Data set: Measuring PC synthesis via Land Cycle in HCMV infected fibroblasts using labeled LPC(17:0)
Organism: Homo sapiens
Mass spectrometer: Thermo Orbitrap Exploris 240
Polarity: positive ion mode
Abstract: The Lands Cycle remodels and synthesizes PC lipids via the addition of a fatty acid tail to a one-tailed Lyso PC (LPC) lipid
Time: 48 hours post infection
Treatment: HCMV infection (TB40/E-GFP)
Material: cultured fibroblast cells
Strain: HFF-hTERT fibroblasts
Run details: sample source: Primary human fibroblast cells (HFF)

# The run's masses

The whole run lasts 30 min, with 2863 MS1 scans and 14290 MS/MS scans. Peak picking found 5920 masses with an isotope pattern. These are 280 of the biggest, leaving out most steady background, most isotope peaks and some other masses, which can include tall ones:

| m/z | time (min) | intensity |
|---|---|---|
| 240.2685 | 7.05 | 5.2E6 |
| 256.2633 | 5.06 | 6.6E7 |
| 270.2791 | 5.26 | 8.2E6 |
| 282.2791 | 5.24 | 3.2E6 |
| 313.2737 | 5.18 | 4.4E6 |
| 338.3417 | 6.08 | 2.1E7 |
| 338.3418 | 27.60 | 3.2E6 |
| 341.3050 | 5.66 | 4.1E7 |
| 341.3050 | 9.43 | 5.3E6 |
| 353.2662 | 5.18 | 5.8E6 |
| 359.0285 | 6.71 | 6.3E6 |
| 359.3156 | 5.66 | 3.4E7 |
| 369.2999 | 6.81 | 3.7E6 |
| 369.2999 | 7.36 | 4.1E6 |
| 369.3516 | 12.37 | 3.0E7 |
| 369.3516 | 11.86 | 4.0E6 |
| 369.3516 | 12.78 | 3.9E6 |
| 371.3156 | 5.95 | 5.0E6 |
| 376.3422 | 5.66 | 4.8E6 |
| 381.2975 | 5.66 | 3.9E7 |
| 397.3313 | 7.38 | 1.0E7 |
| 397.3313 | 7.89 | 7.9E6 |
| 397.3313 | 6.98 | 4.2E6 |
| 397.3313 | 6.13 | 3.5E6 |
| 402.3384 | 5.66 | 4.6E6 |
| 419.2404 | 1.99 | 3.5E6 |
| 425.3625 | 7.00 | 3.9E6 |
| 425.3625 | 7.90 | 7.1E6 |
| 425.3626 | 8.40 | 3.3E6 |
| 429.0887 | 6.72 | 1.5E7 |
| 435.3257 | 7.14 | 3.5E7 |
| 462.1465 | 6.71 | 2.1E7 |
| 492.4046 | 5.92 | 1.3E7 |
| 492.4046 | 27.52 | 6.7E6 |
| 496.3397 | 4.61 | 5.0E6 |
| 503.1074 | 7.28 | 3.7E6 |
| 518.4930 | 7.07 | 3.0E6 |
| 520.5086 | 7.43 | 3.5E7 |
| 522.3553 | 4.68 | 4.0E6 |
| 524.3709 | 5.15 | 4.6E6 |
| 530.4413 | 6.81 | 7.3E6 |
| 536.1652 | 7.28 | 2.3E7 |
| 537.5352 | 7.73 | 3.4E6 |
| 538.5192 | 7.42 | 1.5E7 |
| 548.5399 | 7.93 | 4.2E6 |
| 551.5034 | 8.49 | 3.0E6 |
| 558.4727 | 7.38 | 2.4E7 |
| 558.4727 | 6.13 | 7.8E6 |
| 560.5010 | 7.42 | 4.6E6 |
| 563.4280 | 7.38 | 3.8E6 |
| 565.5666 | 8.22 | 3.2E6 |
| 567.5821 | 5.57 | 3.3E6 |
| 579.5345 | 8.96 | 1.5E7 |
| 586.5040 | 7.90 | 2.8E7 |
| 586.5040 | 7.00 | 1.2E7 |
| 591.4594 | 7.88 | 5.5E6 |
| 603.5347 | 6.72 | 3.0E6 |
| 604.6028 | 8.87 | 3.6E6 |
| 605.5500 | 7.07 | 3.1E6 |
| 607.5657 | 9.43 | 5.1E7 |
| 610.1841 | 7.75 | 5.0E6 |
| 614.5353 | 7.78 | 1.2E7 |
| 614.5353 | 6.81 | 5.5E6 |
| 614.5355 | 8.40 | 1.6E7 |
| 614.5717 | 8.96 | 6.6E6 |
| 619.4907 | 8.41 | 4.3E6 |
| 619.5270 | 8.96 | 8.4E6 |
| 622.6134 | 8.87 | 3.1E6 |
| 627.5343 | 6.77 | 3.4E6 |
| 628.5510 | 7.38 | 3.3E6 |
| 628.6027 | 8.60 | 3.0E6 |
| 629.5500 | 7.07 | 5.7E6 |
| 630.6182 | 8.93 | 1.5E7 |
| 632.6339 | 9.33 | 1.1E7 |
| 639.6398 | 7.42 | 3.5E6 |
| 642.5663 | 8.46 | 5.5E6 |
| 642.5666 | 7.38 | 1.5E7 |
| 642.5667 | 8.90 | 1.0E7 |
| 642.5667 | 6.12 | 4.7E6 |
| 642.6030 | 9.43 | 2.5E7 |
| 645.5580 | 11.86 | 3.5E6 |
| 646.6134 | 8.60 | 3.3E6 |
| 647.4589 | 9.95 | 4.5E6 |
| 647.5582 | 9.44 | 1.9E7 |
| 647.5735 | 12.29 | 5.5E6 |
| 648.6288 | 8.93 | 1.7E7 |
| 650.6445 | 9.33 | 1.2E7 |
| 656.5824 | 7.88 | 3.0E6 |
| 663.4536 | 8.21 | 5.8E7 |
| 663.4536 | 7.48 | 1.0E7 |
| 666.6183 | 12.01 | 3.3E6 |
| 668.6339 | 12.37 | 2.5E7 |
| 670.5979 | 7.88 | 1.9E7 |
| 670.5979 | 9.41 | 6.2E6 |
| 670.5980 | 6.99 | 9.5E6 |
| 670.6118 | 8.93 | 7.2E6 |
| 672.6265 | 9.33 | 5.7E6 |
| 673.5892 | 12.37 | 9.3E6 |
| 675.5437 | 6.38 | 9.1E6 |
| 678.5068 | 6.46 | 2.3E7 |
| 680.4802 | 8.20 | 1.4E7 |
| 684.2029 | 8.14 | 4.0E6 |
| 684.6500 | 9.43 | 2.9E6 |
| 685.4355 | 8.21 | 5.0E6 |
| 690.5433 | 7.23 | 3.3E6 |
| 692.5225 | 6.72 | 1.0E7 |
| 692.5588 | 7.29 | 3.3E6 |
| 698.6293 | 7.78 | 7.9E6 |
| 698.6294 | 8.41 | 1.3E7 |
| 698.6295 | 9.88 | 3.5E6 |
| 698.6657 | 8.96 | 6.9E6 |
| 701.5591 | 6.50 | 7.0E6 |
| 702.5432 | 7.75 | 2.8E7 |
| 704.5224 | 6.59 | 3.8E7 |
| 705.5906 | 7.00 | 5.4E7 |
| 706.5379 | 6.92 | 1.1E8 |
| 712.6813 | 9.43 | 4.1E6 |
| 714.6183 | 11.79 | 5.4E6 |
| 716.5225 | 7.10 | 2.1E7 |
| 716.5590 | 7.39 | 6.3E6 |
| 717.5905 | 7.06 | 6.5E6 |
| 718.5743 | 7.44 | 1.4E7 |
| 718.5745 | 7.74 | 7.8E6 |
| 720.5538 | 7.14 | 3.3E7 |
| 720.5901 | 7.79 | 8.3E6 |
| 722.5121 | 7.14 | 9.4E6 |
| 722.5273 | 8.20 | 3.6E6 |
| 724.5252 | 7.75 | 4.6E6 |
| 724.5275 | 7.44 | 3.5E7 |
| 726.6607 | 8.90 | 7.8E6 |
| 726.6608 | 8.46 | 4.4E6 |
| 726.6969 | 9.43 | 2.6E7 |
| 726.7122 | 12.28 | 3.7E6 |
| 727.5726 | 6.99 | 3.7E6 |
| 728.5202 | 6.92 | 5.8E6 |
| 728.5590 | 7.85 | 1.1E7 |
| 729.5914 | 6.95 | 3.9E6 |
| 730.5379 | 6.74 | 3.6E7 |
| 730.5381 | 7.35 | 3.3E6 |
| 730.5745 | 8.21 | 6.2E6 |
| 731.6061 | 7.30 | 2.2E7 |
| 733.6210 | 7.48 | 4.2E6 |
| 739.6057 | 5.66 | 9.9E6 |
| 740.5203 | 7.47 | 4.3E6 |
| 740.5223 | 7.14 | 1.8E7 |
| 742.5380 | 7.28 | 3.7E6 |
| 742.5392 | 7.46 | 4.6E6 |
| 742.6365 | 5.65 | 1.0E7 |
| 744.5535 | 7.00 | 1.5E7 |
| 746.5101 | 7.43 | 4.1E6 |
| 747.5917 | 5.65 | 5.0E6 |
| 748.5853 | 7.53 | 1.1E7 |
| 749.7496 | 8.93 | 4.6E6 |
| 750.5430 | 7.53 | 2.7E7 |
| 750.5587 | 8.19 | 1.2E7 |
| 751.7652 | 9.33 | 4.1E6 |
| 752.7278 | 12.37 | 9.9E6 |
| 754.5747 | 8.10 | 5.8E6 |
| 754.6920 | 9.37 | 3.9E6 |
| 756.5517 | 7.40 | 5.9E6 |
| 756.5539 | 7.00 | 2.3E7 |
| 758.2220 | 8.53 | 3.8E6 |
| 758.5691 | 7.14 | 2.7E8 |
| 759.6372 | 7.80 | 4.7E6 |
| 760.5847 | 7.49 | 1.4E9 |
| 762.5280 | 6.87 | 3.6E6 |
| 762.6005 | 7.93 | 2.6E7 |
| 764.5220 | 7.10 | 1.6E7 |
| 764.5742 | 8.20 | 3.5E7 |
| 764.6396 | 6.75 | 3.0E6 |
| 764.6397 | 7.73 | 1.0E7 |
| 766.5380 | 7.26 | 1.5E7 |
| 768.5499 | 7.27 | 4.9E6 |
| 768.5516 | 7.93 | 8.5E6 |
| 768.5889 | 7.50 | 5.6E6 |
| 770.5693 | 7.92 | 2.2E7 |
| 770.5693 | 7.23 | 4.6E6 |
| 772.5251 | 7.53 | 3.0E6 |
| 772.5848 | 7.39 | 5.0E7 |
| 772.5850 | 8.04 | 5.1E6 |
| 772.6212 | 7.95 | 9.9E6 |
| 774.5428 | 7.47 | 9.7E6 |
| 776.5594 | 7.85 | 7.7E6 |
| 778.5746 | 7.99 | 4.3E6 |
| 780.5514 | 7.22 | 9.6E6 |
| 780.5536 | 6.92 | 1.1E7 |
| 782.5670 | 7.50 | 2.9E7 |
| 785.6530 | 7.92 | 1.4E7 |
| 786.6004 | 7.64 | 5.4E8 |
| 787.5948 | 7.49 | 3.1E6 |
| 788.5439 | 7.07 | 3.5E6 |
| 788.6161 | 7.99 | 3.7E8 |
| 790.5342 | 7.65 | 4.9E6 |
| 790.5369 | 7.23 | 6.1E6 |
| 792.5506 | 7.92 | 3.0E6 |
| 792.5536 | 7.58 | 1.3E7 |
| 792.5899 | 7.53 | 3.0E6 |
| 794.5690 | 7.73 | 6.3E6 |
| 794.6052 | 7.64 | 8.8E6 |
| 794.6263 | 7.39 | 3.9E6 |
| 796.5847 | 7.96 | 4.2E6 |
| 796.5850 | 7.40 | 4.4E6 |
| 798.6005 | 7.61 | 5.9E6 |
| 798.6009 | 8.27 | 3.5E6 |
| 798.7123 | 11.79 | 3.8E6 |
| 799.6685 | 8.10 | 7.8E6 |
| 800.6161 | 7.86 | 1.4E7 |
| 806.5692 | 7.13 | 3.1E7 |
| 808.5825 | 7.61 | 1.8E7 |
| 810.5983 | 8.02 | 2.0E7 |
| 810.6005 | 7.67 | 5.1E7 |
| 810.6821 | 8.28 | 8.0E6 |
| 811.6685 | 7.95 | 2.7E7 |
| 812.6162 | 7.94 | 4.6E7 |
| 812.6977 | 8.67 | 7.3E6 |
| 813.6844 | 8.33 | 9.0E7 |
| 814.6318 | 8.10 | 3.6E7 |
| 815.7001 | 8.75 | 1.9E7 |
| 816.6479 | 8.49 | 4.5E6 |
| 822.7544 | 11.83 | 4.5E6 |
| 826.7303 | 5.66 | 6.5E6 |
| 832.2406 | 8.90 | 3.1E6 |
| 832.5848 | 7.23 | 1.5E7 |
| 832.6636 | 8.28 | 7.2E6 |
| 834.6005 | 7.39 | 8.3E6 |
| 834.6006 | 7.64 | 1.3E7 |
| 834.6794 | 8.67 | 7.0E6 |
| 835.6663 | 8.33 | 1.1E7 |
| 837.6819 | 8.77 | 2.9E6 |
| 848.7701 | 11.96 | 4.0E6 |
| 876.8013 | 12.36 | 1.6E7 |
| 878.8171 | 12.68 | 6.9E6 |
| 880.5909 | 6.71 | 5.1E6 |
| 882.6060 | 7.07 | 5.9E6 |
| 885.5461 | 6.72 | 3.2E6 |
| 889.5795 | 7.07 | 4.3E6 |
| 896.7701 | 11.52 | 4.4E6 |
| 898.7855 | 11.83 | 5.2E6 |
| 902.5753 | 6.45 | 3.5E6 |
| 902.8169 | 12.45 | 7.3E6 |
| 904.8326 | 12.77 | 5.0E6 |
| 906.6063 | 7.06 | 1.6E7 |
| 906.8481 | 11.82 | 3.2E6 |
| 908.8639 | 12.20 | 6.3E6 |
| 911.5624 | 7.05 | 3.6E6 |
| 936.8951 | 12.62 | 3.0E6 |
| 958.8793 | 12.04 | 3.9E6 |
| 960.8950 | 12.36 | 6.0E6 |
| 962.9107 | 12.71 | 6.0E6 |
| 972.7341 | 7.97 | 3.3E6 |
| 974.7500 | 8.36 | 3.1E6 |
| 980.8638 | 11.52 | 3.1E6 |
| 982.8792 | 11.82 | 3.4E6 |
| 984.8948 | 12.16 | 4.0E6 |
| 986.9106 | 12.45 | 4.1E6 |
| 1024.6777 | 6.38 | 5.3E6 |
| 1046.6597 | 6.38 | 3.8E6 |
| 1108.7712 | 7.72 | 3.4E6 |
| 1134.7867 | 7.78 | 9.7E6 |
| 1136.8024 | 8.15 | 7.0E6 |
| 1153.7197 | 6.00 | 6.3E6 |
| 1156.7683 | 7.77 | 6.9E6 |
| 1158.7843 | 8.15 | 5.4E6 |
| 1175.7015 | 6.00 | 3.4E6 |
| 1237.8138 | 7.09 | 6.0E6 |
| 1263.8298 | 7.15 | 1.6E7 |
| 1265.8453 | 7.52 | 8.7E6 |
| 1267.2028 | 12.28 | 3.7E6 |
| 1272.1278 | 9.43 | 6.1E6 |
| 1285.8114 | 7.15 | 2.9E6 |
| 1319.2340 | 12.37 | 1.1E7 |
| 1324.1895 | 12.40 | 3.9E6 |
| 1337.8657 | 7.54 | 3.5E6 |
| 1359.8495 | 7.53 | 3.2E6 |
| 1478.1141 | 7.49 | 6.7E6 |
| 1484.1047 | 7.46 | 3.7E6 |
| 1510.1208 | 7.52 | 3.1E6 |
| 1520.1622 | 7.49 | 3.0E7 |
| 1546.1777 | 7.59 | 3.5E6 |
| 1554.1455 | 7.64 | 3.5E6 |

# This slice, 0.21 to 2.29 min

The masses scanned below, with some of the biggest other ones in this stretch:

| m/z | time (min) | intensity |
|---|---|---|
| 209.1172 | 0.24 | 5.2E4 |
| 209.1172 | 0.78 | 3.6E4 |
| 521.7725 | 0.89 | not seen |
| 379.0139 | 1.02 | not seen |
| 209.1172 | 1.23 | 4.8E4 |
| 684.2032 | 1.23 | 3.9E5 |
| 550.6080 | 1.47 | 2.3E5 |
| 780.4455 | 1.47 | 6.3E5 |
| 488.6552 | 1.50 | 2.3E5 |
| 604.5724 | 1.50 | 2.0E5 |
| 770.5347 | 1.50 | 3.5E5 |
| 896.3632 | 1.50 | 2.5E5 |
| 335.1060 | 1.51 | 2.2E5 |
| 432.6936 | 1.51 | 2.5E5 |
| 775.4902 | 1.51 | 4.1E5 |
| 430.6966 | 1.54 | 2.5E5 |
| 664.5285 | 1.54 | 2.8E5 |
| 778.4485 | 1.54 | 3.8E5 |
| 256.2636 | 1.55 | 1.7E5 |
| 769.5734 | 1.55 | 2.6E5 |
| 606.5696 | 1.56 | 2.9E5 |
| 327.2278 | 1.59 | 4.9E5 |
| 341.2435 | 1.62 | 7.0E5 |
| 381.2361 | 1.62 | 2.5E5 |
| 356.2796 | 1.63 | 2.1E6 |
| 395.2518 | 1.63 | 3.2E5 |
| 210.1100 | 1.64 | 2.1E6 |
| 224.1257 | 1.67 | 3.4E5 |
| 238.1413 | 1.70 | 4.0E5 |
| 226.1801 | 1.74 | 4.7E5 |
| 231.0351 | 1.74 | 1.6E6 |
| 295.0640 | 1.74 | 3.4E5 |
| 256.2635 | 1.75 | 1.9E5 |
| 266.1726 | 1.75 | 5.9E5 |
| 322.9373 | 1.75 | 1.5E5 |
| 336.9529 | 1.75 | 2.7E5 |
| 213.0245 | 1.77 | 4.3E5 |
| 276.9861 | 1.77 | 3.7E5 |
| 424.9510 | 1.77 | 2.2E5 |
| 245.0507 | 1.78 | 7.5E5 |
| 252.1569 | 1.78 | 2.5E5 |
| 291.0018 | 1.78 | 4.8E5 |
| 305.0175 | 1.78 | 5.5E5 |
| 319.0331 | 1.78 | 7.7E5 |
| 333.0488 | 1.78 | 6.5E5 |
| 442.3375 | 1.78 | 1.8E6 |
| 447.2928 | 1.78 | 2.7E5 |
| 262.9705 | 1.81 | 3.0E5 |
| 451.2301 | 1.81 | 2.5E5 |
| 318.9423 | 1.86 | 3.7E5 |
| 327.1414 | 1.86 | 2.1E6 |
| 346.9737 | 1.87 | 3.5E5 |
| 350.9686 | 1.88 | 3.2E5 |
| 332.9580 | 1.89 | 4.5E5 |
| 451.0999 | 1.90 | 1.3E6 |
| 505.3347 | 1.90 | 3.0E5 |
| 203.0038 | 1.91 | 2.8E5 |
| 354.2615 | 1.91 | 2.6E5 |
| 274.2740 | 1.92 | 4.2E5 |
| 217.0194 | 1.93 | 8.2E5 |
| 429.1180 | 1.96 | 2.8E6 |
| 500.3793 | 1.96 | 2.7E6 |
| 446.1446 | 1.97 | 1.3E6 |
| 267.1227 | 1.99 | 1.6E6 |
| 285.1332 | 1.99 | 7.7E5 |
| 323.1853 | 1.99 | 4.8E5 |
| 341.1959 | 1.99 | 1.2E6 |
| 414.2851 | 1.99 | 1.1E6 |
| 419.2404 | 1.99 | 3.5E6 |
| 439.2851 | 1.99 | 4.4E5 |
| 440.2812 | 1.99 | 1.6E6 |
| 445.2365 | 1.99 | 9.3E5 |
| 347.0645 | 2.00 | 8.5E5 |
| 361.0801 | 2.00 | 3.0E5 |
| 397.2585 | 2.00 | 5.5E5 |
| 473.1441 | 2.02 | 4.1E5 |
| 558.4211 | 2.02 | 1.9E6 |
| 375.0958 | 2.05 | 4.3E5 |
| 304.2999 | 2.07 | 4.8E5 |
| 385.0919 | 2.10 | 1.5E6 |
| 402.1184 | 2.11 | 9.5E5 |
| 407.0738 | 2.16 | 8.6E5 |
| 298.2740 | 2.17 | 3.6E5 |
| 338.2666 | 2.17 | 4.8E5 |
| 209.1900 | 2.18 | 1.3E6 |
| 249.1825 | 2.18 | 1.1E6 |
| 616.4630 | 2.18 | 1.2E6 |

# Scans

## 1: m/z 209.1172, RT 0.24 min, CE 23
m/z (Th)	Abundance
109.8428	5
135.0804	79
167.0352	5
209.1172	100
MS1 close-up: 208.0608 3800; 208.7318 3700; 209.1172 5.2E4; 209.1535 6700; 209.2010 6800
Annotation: The ion is C12H17O3+.
Peaks:
  135.0804 = C9H11O+ (loss of C3H6O2)
  209.1172 = C12H17O3+ (precursor)

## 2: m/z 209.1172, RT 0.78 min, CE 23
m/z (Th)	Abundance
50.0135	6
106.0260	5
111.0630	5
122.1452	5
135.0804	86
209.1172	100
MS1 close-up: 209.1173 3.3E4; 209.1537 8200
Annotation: The ion is C12H17O3+.
Peaks:
  135.0804 = C9H11O+ (loss of C3H6O2)
  209.1172 = C12H17O3+ (precursor)

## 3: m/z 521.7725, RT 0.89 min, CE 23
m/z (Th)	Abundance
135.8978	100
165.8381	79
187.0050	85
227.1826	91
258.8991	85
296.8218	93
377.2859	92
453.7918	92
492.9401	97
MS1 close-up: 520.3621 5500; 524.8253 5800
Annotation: Reads as inorganic or metal-containing ion.

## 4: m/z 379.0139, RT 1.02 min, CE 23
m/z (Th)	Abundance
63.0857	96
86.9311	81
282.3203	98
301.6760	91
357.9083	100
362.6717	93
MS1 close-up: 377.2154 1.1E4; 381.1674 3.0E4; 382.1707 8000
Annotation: Reads as inorganic or metal-containing ion.

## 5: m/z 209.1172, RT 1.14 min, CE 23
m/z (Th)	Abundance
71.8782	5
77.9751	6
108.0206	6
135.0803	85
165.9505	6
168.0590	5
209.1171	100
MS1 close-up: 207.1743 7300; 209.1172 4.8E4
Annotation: The ion is C12H17O3+.
Peaks:
  135.0803 = C9H11O+ (loss of C3H6O2)
  209.1171 = C12H17O3+ (precursor)

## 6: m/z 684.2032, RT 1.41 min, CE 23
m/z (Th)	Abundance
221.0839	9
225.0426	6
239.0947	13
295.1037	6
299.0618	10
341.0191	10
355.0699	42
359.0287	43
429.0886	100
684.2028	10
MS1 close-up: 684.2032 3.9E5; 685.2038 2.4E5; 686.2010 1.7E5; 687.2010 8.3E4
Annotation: Reads as siloxane background ion.

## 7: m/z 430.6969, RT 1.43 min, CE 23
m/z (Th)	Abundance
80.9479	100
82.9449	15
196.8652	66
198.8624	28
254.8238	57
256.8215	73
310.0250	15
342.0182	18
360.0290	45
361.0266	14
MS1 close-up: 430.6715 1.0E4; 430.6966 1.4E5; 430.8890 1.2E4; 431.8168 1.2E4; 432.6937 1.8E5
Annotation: Reads as inorganic or metal-containing ion.

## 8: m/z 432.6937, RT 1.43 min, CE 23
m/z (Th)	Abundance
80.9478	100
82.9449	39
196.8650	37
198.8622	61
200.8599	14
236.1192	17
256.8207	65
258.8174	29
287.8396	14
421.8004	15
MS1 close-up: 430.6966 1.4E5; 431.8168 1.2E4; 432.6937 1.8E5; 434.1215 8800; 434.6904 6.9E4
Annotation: Reads as inorganic or metal-containing ion.

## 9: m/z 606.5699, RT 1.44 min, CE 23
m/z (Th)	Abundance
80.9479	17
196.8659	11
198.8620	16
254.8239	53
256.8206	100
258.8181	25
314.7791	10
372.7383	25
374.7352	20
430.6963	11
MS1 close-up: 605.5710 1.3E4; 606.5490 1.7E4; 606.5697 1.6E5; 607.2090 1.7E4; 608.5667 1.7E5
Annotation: Reads as inorganic or metal-containing ion.

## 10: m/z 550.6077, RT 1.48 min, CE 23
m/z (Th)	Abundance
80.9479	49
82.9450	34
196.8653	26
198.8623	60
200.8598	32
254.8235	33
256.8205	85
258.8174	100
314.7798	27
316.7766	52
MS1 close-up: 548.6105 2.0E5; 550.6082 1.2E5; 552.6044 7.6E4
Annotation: Reads as inorganic or metal-containing ion.

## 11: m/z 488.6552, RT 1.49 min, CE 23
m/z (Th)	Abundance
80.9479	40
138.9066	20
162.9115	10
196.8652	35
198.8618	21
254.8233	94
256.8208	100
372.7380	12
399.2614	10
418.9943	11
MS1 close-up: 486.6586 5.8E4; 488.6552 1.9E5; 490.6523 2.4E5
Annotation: Reads as inorganic or metal-containing ion.

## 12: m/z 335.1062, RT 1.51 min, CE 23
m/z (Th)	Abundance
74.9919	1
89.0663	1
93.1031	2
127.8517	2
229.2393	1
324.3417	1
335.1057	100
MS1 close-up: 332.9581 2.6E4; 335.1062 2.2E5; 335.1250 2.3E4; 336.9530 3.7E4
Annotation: Best ion formula, uncertain: C16H19N2O4S+. This scan alone may not settle the call.

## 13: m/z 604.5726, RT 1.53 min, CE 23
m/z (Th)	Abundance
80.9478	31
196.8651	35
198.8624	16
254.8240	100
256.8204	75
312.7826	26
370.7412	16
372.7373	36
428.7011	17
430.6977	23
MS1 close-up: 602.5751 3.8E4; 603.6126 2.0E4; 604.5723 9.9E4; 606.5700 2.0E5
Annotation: Reads as inorganic or metal-containing ion.

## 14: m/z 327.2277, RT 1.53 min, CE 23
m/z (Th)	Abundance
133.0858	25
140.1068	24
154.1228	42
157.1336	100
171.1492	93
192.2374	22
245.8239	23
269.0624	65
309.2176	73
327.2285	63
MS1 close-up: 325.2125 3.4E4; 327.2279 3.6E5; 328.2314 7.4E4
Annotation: Best ion formula, uncertain: C17H31N2O4+.
Peaks:
  140.1068 = C8H14NO+
  154.1228 = C9H16NO+
  157.1336 = C8H17N2O+
  171.1492 = C9H19N2O+
  309.2176 = C17H29N2O3+ (loss of H2O)
  327.2285 = C17H31N2O4+ (precursor)

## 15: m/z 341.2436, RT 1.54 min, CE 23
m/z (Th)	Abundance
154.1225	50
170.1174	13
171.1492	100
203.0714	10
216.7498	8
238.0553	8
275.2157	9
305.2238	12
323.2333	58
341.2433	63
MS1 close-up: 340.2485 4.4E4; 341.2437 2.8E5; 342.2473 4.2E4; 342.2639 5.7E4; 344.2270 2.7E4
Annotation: Likely formula C18H32N2O4 ([M+H]+, ion C18H33N2O4+).
Peaks:
  154.1225 = C9H16NO+
  170.1174 = C9H16NO2+
  171.1492 = C9H19N2O+
  323.2333 = C18H31N2O3+ (loss of H2O)
  341.2433 = C18H33N2O4+ (precursor)

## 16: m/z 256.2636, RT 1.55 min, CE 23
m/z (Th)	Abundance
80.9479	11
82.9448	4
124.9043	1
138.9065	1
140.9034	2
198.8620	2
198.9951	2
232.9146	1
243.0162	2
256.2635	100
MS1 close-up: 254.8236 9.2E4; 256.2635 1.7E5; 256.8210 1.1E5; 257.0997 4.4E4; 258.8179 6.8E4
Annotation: Best ion formula, uncertain: C16H34NO+. May be an in-source fragment.

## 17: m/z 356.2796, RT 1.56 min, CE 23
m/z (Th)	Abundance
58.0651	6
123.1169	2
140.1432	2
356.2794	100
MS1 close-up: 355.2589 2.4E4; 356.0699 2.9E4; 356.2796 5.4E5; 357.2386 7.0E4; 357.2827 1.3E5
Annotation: Likely formula C20H37NO4 ([M+H]+, ion C20H38NO4+). Class: Fatty Acyls.
Peaks:
  58.0651 = C3H8N+
  123.1169 = C9H15+
  140.1432 = C9H18N+
  356.2794 = C20H38NO4+ (precursor)
Chance of each structure for C20H37NO4 [M+H]+:
  COC(=O)CCCCCCCCC(=O)OC1CC(C)(C)NC(C)(C)C1 (in silico) (0.11)
  CCC(C)(CC(C)(C)C(=O)OC)C(=O)OC1CC(C)(C)NC(C)(C)C1 (0.03)
  none of these (0.86)

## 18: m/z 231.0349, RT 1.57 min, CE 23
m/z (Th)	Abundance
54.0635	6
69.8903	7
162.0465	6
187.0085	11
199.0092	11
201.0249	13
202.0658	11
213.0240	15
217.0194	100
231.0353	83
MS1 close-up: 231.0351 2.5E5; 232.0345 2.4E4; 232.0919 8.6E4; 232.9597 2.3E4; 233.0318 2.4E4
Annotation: Reads as metal adduct ion.

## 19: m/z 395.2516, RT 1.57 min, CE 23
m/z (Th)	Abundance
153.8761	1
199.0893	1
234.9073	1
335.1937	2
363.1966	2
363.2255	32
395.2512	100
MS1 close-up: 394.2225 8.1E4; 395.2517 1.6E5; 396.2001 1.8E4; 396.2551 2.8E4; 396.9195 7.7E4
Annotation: The ion is C19H36N2NaO5+.
Peaks:
  335.1937 = C16H28N2NaO4+ (loss of C3H8O)
  363.2255 = C18H32N2NaO4+ (loss of CH4O)
  395.2512 = C19H36N2NaO5+ (precursor)

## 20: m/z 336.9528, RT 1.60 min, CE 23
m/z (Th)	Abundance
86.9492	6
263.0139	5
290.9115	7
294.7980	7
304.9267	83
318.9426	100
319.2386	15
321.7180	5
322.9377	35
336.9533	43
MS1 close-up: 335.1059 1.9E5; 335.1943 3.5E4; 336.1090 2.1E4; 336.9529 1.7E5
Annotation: Reads as inorganic or metal-containing ion.

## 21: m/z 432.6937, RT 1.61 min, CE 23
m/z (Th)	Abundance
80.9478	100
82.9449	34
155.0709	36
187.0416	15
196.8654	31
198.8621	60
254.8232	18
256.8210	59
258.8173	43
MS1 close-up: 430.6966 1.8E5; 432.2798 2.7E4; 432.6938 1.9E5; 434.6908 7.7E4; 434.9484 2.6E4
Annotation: Reads as inorganic or metal-containing ion.

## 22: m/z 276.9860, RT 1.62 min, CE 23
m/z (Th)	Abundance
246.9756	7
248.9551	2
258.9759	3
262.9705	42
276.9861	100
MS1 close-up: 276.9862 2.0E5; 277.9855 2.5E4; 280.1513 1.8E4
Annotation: Reads as inorganic or metal-containing ion.

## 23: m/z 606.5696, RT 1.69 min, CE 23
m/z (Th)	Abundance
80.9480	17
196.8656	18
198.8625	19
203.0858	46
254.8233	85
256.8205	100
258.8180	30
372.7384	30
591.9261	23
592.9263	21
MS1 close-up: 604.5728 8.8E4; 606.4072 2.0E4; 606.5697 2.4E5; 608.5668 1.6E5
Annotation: Reads as inorganic or metal-containing ion.

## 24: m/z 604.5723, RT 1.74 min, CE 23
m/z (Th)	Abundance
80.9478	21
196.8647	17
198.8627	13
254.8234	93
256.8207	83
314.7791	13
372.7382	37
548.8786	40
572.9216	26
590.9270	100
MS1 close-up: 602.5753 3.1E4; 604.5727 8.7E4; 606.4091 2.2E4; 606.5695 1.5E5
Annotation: Reads as inorganic or metal-containing ion.

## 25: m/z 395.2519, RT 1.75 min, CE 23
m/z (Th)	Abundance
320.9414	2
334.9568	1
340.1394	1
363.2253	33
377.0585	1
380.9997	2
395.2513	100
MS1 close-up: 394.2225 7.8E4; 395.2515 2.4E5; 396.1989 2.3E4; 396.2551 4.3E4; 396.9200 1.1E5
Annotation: The ion is C19H36N2NaO5+. This scan alone may not settle the call.
Peaks:
  363.2253 = C18H32N2NaO4+ (loss of CH4O)
  395.2513 = C19H36N2NaO5+ (precursor)

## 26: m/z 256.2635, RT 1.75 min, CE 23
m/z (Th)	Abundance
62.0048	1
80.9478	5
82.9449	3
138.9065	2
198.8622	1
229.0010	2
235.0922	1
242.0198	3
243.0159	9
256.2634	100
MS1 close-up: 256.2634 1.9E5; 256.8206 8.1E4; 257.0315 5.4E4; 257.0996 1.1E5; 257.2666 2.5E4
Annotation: Best ion formula, uncertain: C16H34NO+. This scan alone may not settle the call.

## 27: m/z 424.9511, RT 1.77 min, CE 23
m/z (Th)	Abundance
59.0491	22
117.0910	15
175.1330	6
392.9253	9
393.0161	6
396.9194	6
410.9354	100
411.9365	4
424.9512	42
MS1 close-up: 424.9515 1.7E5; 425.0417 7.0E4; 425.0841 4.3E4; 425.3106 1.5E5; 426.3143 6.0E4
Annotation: Reads as inorganic or metal-containing ion. The spectrum may be mixed.

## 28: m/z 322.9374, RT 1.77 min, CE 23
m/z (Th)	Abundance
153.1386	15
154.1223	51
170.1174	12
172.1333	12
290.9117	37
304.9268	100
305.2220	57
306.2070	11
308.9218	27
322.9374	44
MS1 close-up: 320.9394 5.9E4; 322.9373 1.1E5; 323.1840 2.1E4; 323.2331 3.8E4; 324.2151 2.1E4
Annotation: Reads as inorganic or metal-containing ion.

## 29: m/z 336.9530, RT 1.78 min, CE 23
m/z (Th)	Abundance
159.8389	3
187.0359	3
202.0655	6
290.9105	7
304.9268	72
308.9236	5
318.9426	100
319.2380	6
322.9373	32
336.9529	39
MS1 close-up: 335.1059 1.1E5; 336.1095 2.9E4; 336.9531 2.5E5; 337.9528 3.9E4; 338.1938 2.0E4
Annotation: Reads as inorganic or metal-containing ion.

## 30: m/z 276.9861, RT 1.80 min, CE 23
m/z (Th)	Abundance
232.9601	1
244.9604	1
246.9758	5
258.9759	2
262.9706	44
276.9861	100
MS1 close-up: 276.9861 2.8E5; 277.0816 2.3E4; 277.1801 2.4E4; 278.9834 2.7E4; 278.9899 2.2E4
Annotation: Reads as inorganic or metal-containing ion.

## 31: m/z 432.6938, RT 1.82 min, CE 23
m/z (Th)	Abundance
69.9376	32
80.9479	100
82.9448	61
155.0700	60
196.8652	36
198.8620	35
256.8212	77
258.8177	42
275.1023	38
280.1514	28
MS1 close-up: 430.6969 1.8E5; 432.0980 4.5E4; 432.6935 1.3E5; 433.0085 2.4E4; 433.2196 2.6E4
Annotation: Reads as inorganic or metal-containing ion.

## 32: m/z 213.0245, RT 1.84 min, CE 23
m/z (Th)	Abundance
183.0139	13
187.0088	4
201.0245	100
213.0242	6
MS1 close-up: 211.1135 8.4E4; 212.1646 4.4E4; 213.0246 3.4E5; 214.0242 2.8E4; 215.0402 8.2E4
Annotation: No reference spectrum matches. Ranked ion formulas (unconfirmed): C9H10ClN2S+, score 0.57; C6H13O4S2+, score 0.24. If right, neutral C9H9ClN2S, [M+H]+.

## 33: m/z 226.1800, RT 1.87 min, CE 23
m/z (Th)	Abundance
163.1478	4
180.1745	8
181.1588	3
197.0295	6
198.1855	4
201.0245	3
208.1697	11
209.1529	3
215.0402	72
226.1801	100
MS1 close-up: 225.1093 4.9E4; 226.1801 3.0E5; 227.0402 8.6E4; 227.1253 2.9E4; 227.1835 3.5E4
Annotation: Best ion formula, uncertain: C13H24NO2+. This scan alone may not settle the call.

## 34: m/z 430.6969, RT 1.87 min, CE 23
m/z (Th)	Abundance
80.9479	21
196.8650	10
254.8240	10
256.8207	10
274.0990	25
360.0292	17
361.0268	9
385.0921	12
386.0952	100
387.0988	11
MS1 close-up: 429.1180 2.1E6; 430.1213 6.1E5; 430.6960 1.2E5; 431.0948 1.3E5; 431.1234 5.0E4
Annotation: Reads as inorganic or metal-containing ion. This scan alone may not settle the call. The spectrum may be mixed.

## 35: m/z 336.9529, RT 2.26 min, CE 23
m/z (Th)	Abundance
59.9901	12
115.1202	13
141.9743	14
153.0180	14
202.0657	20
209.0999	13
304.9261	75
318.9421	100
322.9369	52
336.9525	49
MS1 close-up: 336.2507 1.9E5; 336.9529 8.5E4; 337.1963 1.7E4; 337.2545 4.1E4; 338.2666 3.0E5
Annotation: Reads as inorganic or metal-containing ion.

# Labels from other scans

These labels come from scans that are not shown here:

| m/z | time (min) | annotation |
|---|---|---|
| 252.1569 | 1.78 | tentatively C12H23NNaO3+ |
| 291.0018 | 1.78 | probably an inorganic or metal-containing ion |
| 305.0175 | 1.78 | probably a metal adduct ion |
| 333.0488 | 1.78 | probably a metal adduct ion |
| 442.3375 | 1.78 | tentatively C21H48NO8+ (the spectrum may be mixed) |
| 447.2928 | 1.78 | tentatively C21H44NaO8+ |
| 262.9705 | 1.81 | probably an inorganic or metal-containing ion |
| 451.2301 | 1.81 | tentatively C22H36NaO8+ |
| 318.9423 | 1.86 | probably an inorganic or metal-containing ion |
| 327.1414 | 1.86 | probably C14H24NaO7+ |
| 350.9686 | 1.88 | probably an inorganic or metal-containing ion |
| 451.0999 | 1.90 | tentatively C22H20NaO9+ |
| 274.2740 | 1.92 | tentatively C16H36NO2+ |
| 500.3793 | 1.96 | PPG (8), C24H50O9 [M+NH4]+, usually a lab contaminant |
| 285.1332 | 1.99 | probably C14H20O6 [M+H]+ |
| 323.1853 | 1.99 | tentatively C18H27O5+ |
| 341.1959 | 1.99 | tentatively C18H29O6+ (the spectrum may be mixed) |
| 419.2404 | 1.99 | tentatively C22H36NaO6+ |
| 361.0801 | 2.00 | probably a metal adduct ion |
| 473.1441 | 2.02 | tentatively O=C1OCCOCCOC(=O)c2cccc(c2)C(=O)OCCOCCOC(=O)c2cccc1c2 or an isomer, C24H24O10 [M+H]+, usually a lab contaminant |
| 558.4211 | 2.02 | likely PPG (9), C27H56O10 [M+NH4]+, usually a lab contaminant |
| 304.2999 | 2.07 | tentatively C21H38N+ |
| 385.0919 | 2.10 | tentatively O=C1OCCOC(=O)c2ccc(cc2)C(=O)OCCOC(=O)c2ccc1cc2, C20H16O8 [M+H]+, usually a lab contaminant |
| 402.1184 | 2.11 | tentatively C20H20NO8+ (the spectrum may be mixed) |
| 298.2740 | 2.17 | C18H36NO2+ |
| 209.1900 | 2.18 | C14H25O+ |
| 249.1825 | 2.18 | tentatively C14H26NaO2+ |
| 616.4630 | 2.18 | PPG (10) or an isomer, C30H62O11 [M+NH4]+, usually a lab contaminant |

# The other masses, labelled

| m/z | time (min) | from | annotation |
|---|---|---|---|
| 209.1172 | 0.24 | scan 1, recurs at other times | C12H17O3+ (perhaps background, or a peak's tail) |
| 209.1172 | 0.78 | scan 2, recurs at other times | C12H17O3+ (perhaps background, or a peak's tail) |
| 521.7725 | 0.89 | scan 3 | probably an inorganic or metal-containing ion (not in the survey scan, so doubtful) |
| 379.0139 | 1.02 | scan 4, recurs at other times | probably an inorganic or metal-containing ion (not in the survey scan, so doubtful) (perhaps background, or a peak's tail) |
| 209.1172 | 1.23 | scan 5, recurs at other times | C12H17O3+ (perhaps background, or a peak's tail) |
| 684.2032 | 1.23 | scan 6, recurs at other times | probably a siloxane background ion (perhaps background, or a peak's tail) |
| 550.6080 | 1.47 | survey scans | probably an isotope peak of 548.6108 |
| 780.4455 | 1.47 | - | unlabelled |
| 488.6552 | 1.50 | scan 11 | probably an inorganic or metal-containing ion |
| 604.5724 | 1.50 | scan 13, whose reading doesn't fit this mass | unlabelled |
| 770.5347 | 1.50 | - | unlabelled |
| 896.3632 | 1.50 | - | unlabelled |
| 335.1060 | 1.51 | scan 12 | tentatively C16H19N2O4S+ |
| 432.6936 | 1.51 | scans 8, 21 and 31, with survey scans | probably an isotope peak of 430.6966 |
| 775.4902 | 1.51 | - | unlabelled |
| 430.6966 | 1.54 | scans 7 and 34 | probably an inorganic or metal-containing ion |
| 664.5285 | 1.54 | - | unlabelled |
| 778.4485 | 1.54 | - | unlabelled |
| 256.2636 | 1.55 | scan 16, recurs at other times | tentatively C16H34NO+ (perhaps background, or a peak's tail) |
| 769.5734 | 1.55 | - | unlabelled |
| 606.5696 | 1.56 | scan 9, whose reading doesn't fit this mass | unlabelled |
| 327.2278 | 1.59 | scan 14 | tentatively C17H31N2O4+ |
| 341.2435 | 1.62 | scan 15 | probably C18H32N2O4 [M+H]+ |
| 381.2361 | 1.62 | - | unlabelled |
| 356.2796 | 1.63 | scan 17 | probably C20H37NO4 [M+H]+ |
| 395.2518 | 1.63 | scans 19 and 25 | C19H36N2NaO5+ |
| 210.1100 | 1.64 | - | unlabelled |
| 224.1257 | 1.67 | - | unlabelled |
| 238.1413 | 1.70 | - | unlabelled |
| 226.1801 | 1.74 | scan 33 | tentatively C13H24NO2+ |
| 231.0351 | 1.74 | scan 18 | probably a metal adduct ion |
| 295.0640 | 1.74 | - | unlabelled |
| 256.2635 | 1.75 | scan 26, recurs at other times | tentatively C16H34NO+ (perhaps background, or a peak's tail) |
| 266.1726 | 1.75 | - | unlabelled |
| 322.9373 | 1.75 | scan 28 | probably an inorganic or metal-containing ion |
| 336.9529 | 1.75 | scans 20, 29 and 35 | probably an inorganic or metal-containing ion |
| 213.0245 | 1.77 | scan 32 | unlabelled |
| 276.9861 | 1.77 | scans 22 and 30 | probably an inorganic or metal-containing ion |
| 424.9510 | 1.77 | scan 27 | probably an inorganic or metal-containing ion |
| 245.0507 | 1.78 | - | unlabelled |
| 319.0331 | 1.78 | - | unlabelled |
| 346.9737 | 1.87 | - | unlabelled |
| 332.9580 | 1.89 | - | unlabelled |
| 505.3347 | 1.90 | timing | probably [M+Na]+ of the molecule that gives 500.3793 (PPG (8)), usually a lab contaminant |
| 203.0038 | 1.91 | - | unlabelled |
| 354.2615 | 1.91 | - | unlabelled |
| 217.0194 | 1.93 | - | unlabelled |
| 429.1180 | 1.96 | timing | probably [M+H]+ of the molecule that gives 451.0999 (tentatively C22H20O9) |
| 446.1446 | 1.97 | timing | probably [M+NH4]+ of the molecule that gives 451.0999 (tentatively C22H20O9) |
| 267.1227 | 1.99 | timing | probably [M+H-H2O]+ of the molecule that gives 285.1332 (C14H20O6) |
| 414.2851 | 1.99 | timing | probably [M+NH4]+ of the molecule that gives 419.2404 (tentatively C22H36O6) |
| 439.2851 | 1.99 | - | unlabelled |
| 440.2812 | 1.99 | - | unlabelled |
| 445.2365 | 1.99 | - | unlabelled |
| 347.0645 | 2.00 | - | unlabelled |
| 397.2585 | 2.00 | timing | probably [M+H]+ of the molecule that gives 419.2404 (tentatively C22H36O6) |
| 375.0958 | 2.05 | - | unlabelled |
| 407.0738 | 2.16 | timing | probably [M+Na]+ of the molecule that gives 385.0919 (C20H16O8), usually a lab contaminant |
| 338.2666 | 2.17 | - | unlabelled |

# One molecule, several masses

- At 1.90 min, 3 masses probably come from one molecule, C22H20O9: 451.0999 [M+Na]+, 429.1180 [M+H]+ and 446.1446 [M+NH4]+.
- At 1.96 min, 2 masses probably come from one molecule, PPG (8) (C24H50O9), usually a lab contaminant: 500.3793 [M+NH4]+ and 505.3347 [M+Na]+.
- At 1.99 min, 2 masses probably come from one molecule, C14H20O6: 285.1332 [M+H]+ and 267.1227 [M+H-H2O]+.
- At 1.99 min, 3 masses probably come from one molecule, C22H36O6: 419.2404 [M+Na]+, 397.2585 [M+H]+ and 414.2851 [M+NH4]+.
- At 2.10 min, 2 masses probably come from one molecule, tentatively O=C1OCCOC(=O)c2ccc(cc2)C(=O)OCCOC(=O)c2ccc1cc2 (C20H16O8), usually a lab contaminant: 385.0919 [M+H]+ and 407.0738 [M+Na]+.